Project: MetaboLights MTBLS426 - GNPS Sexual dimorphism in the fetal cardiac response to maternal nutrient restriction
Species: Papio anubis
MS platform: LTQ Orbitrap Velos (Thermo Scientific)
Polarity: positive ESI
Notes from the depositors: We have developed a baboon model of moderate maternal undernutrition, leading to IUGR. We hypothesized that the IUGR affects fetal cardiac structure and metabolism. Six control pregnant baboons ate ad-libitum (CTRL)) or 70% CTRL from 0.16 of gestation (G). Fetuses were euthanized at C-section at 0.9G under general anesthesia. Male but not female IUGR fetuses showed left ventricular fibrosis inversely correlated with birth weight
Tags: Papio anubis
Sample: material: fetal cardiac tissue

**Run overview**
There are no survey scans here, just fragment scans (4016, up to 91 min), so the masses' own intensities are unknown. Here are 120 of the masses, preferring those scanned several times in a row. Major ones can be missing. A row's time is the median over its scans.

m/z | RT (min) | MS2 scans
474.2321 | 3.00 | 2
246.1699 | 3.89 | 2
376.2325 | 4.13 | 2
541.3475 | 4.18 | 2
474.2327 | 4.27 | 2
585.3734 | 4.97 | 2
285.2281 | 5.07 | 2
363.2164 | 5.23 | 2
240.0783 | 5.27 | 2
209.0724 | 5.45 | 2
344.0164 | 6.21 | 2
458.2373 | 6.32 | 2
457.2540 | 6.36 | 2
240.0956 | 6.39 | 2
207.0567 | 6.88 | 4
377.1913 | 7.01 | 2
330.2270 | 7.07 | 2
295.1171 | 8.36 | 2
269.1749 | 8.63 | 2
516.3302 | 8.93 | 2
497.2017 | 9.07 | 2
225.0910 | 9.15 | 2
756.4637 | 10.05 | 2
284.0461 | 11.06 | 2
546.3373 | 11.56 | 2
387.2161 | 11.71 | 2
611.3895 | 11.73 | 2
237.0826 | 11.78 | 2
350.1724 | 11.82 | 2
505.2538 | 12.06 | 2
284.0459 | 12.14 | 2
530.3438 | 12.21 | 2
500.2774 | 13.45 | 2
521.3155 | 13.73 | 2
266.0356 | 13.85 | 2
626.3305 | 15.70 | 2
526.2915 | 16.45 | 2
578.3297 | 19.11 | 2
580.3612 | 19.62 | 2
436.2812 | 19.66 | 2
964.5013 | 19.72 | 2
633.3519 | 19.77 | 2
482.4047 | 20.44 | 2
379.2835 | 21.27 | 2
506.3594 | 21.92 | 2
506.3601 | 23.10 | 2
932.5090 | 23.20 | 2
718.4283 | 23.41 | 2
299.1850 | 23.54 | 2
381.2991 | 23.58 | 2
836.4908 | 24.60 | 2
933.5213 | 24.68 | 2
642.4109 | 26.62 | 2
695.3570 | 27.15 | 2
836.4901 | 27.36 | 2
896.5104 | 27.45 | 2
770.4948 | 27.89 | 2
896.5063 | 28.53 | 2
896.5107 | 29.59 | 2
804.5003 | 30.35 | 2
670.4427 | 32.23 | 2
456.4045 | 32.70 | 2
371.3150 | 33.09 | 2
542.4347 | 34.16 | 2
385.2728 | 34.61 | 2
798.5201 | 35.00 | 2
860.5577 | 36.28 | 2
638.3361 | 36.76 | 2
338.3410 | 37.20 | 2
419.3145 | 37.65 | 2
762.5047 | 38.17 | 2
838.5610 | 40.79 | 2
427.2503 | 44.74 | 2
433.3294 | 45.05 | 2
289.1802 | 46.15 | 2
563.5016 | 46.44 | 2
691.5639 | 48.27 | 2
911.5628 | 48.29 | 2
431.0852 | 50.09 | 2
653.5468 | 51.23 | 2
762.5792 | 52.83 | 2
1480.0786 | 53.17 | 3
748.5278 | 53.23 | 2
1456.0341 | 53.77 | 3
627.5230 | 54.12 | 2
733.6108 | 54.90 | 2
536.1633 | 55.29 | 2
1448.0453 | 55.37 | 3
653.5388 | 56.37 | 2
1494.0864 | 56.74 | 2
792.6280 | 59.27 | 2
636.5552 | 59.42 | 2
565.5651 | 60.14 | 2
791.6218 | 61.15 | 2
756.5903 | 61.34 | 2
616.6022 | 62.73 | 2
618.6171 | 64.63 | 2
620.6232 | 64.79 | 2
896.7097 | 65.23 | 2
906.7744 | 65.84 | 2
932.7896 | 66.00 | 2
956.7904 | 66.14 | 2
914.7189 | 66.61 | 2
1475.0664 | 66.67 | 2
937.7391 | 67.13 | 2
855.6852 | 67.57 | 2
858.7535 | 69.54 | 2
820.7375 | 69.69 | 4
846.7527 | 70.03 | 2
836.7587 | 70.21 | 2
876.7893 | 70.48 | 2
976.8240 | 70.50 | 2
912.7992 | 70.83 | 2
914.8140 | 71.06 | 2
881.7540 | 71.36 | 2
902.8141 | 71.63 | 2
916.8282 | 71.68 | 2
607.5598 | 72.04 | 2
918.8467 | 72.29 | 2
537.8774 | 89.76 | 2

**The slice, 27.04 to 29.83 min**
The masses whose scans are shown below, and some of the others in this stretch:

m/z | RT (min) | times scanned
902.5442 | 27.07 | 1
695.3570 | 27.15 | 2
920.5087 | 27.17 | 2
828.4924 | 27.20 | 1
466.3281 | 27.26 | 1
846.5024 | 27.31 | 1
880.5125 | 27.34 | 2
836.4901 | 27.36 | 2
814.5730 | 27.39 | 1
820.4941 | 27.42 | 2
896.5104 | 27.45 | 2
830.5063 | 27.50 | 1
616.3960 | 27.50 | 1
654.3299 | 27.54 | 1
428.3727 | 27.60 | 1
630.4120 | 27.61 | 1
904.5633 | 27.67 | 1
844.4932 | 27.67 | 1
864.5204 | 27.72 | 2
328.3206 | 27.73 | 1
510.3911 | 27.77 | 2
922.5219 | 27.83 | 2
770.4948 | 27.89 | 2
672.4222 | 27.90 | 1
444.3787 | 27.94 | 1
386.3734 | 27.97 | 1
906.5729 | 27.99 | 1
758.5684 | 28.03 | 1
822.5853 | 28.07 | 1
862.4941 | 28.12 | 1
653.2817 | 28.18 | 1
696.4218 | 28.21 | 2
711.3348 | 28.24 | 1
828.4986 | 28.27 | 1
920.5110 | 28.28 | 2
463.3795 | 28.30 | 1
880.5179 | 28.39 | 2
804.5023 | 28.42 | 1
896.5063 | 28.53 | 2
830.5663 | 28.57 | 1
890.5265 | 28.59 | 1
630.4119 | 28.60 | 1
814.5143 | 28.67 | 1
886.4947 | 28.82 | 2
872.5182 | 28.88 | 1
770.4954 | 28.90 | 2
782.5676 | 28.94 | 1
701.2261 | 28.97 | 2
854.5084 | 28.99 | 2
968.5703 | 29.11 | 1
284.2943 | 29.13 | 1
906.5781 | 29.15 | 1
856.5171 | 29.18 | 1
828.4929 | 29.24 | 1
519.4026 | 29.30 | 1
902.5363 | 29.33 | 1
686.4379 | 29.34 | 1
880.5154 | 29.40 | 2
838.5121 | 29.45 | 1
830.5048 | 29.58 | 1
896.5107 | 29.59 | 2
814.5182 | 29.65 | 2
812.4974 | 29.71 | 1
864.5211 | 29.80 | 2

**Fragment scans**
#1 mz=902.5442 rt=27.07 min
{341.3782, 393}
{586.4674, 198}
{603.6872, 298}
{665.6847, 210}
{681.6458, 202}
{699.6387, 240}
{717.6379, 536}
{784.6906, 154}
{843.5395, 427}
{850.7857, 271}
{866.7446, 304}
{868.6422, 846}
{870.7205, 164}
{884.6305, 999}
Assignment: Ion formula probably C46H80NO16+. Much of the strong signal is not assigned to this ion.

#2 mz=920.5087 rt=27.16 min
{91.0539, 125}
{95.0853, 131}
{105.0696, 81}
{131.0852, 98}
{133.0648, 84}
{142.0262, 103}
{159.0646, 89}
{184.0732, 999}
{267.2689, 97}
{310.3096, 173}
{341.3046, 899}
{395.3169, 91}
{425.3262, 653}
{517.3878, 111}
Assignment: Low-mass fragments fit 131.0852 C10H11+, 105.0696 C8H9+, 95.0853 C7H11+, 91.0539 C7H7+. Formula: undetermined. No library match.

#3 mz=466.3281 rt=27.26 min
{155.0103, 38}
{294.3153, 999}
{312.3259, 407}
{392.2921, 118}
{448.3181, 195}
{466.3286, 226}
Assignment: Assigned ions: 312.3259 C20H42NO+, 294.3153 C20H40N+. Ion C23H49NO6P+, likely [M+H]+ of C23H48NO6P; structure open. Likely class: Glycerophospholipids.

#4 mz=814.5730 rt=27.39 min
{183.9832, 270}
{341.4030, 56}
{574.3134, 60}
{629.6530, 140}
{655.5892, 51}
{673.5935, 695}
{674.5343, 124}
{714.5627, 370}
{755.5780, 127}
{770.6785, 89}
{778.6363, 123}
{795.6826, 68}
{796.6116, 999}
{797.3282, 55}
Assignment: Ion formula probably C48H81NO7P+. Much of the strong signal is not assigned to this ion.

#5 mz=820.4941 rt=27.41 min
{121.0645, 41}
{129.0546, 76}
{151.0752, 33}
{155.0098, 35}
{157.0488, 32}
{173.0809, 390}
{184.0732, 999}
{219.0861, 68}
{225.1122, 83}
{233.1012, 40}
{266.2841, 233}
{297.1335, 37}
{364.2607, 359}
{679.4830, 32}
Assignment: Ion formula probably C41H75NO13P+.

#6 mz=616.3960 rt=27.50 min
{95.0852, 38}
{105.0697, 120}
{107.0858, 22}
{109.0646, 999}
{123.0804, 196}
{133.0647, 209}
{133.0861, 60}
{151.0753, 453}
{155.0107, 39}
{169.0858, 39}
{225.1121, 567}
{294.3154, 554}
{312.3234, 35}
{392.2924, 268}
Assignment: Fragments: 294.3154 C20H40N+, 225.1121 C12H17O4+, 151.0753 C9H11O2+, 109.0646 C7H9O+. Ion formula probably C32H59NO8P+.

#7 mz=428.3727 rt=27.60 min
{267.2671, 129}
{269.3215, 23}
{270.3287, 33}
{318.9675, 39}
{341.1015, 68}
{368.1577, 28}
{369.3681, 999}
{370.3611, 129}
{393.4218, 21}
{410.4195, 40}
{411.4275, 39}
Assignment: Ion formula probably C25H50NO4+. Much of the strong signal is not assigned to this ion.

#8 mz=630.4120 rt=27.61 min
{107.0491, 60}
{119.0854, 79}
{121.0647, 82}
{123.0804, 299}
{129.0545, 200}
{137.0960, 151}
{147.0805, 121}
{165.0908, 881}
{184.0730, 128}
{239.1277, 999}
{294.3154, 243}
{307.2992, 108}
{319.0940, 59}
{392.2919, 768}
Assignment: Low-mass fragments fit 119.0854 C9H11+. Ranked ion formulas (unconfirmed): C33H61NO8P+ 0.41; C40H56NO5+ 0.13. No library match.

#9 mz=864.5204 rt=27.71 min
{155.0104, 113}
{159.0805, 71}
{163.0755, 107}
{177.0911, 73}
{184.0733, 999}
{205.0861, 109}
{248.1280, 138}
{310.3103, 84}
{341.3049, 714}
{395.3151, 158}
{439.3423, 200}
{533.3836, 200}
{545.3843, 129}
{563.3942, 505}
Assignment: Formula: undetermined. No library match.

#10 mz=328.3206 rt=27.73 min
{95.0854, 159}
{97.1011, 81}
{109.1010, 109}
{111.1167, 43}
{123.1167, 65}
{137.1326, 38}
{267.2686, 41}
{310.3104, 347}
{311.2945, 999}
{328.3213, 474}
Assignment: Mass differences fit NH3 to 311.2945, H2O to 310.3104. Likely NAE 18:0, CCCCCCCCCCCCCCCCCC(=O)NCCO or a close isomer (C20H41NO2, [M+H]+). Likely class: Organonitrogen compounds.

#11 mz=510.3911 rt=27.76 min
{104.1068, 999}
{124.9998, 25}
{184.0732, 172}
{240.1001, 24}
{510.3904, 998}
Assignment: Characteristic ions: 184.0732 phosphocholine head group, 104.1068 choline. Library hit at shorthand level: LPC O-18:0 | C26H56NO6P | [M+H]+.

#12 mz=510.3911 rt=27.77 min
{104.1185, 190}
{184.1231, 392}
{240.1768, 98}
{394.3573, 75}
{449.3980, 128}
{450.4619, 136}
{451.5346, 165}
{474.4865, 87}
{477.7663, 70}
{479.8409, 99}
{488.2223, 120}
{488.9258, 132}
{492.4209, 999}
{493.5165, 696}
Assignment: Composition C26H57NO6P+; not identified further. A better scan would help confirm this. Much of the strong signal is not assigned to this ion.

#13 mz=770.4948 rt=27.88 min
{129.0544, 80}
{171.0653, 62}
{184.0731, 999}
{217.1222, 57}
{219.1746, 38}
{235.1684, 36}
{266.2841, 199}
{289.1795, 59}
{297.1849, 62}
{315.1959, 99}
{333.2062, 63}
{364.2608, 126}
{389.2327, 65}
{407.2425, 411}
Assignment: Assigned ions: 407.2425 C23H35O6+, 364.2608 C18H39NO4P+, 266.2841 C18H36N+, 184.0731 C5H15NO4P+. Ion formula probably C41H73NO10P+.

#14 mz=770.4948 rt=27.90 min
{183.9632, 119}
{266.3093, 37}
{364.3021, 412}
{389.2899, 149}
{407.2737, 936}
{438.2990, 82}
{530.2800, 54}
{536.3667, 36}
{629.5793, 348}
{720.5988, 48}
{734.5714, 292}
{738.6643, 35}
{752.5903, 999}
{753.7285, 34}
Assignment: Ion formula probably C41H73NO10P+. Much of the strong signal is not assigned to this ion.

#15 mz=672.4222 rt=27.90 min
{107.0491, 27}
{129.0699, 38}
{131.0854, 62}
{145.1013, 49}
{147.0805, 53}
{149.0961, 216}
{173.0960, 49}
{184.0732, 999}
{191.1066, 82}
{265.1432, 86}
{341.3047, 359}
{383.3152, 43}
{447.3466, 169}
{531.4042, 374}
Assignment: Mass differences fit C2H8NO4P to 531.4042. Ion formula probably C35H63NO9P+. Likely class: Glycerophospholipids. A better scan would help confirm this.

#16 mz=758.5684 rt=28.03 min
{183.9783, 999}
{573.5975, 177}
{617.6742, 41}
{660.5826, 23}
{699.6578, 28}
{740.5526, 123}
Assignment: Ion formula probably C42H81NO8P+. Likely class: Glycerophospholipids.

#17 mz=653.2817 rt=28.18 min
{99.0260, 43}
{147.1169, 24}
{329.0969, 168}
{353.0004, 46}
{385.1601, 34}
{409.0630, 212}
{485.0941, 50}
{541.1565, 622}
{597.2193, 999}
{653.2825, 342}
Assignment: Mass differences fit C4H8 to 597.2193. Ranked ion formulas (unconfirmed): C36H40F3N2O6+ 0.42. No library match.

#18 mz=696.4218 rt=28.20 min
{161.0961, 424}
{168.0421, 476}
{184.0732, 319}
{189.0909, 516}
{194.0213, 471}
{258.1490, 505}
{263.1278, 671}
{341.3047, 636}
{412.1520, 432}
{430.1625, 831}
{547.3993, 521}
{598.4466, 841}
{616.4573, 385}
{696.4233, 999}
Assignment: Mass differences fit HPO3 to 616.4573, H3PO4 to 598.4466. Ranked ion formulas (unconfirmed): C37H63NO9P+ 0.20. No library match.

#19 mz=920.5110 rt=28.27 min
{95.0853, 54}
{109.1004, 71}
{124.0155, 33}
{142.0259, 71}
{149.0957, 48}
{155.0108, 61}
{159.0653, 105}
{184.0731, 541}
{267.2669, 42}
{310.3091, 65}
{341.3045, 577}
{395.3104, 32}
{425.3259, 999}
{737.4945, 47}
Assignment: Low-mass fragments fit 109.1004 C8H13+, 95.0853 C7H11+. Formula: undetermined. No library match.

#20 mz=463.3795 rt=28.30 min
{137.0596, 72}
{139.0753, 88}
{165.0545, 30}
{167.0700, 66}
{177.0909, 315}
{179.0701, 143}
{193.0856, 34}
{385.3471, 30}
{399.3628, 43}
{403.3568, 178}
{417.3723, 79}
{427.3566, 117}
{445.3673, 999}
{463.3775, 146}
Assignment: Ion C29H51O4+, likely [M+H]+ of C29H50O4; structure open.
Possible structures for C29H50O4 [M+H]+ (probability): CC1=C(C)C(=O)C2(CCC(C)(O)CCCC(C)CCCC(C)CCCC(C)C)OC2(C)C1=O, p=0.12; Alpha-Tocospiro A, CC(=O)C1(O)C(C)=C(C)C(=O)C12CCC(C)(CCCC(C)CCCC(C)CCCC(C)C)O2, p=0.11; CC1=C(CCC(C)(O)CCCC(C)CCCC(C)CCCC(C)C)C(=O)C2(C)OC2(C)C1=O, p=0.11; CC(=O)C12OC(C)(CCCC(C)CCCC(C)CCCC(C)C)CCC1(O)C(=O)C(C)=C2C, p=0.05; CC1=C2CCC(C)(CCCC(C)CCCC(C)CCCC(C)C)OC23OC3(C)C(C)(O)C1=O, p=0.03; not listed, p=0.58

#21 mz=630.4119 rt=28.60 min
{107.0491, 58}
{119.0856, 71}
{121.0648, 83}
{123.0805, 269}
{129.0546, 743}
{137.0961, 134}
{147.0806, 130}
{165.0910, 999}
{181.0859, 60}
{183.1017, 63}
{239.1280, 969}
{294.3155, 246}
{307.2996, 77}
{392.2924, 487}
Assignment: Ion formula probably C33H61NO8P+. A better scan would help confirm this.
Possible structures for C33H60NO8P [M+H]+ (probability): CCCCCC=CCC=CCC=CCCCCCCCCC(=O)OCC(O)COP(=O)(O)OCCNC(=O)CCCCC, p=0.09; not listed, p=0.91

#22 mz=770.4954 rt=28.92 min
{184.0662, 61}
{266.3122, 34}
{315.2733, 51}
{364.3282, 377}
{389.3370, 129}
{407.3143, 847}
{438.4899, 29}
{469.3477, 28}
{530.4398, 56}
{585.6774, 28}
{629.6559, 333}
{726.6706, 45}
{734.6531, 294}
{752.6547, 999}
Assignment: Ion formula probably C41H73NO10P+. A better scan would help confirm this. Much of the strong signal is not assigned to this ion.

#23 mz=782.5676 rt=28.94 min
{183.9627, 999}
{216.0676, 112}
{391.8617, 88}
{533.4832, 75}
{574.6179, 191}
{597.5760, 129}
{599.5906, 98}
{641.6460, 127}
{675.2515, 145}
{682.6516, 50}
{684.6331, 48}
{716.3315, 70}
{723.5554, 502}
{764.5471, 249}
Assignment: Ion formula probably C44H81NO8P+.

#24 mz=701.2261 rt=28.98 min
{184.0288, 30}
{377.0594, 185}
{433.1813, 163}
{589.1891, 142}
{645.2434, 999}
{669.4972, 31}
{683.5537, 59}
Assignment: Ranked ion formulas (unconfirmed): C24H46O21P+ 0.10. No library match.

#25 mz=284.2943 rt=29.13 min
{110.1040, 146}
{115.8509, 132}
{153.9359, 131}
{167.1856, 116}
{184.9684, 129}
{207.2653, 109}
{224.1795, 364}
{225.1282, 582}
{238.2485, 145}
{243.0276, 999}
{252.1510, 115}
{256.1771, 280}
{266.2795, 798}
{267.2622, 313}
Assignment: Ion formula probably C18H38NO+. Much of the strong signal is not assigned to this ion.

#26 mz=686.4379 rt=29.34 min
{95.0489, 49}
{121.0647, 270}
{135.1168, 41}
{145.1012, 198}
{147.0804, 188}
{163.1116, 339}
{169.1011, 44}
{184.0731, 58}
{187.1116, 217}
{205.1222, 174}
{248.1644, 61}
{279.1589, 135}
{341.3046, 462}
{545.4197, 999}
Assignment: Mass differences fit C2H8NO4P to 545.4197. Low-mass fragments fit 145.1012 C11H13+. Ranked ion formulas (unconfirmed): C36H65NO9P+ 0.31. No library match.

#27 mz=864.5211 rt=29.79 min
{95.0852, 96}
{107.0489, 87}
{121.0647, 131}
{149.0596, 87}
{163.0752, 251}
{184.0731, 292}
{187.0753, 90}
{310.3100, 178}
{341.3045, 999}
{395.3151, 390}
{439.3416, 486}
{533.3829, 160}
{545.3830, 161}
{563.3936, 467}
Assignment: Low-mass fragments fit 95.0852 C7H11+. Formula: undetermined. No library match.

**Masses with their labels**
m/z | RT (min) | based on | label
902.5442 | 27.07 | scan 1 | tentatively C46H80NO16+ (the spectrum may be mixed)
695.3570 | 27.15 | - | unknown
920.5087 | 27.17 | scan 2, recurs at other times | unknown (perhaps background, or a peak's tail)
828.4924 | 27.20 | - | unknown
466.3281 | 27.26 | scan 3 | probably C23H48NO6P [M+H]+
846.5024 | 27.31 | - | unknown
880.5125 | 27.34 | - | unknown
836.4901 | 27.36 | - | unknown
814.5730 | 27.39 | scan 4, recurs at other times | tentatively C48H81NO7P+ (the spectrum may be mixed) (perhaps background, or a peak's tail)
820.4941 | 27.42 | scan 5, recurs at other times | tentatively C41H75NO13P+ (perhaps background, or a peak's tail)
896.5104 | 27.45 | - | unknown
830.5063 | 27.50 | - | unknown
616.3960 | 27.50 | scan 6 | tentatively C32H59NO8P+
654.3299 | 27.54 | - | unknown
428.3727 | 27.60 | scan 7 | tentatively C25H50NO4+ (the spectrum may be mixed)
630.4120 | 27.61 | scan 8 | unknown
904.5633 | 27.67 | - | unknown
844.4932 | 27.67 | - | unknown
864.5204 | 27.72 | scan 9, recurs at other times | unknown (perhaps background, or a peak's tail)
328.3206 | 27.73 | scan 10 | likely NAE 18:0 or an isomer, C20H41NO2 [M+H]+
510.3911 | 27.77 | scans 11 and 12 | putatively LPC O-18:0, C26H56NO6P [M+H]+
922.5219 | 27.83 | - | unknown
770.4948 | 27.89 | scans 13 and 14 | tentatively C41H73NO10P+
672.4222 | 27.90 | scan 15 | tentatively C35H63NO9P+
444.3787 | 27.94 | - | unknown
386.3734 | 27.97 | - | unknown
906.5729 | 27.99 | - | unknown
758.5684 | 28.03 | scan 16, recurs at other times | tentatively C42H81NO8P+ (perhaps background, or a peak's tail)
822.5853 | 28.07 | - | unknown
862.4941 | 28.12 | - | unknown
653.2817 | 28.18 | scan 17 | unknown
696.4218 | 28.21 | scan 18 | unknown
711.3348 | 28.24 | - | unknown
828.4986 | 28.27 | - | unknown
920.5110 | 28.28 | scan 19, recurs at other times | unknown (perhaps background, or a peak's tail)
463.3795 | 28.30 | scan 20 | probably C29H50O4 [M+H]+
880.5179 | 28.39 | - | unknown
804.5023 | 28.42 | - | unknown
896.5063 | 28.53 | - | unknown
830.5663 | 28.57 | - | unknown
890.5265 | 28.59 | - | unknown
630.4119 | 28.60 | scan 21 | tentatively C33H61NO8P+
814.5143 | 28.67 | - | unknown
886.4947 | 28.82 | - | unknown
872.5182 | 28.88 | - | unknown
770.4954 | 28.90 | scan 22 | tentatively C41H73NO10P+ (the spectrum may be mixed)
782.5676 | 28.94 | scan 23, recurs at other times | tentatively C44H81NO8P+ (perhaps background, or a peak's tail)
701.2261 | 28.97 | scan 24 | unknown
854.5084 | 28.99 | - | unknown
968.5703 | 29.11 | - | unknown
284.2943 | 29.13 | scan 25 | tentatively C18H38NO+ (the spectrum may be mixed)
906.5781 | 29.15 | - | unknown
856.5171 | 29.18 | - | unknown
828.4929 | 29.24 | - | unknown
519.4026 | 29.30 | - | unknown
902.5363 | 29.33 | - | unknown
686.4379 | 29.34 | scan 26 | unknown
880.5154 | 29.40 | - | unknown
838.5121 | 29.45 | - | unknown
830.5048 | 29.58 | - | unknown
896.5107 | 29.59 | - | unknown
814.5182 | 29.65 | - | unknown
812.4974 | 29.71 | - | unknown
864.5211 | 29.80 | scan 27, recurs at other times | unknown (perhaps background, or a peak's tail)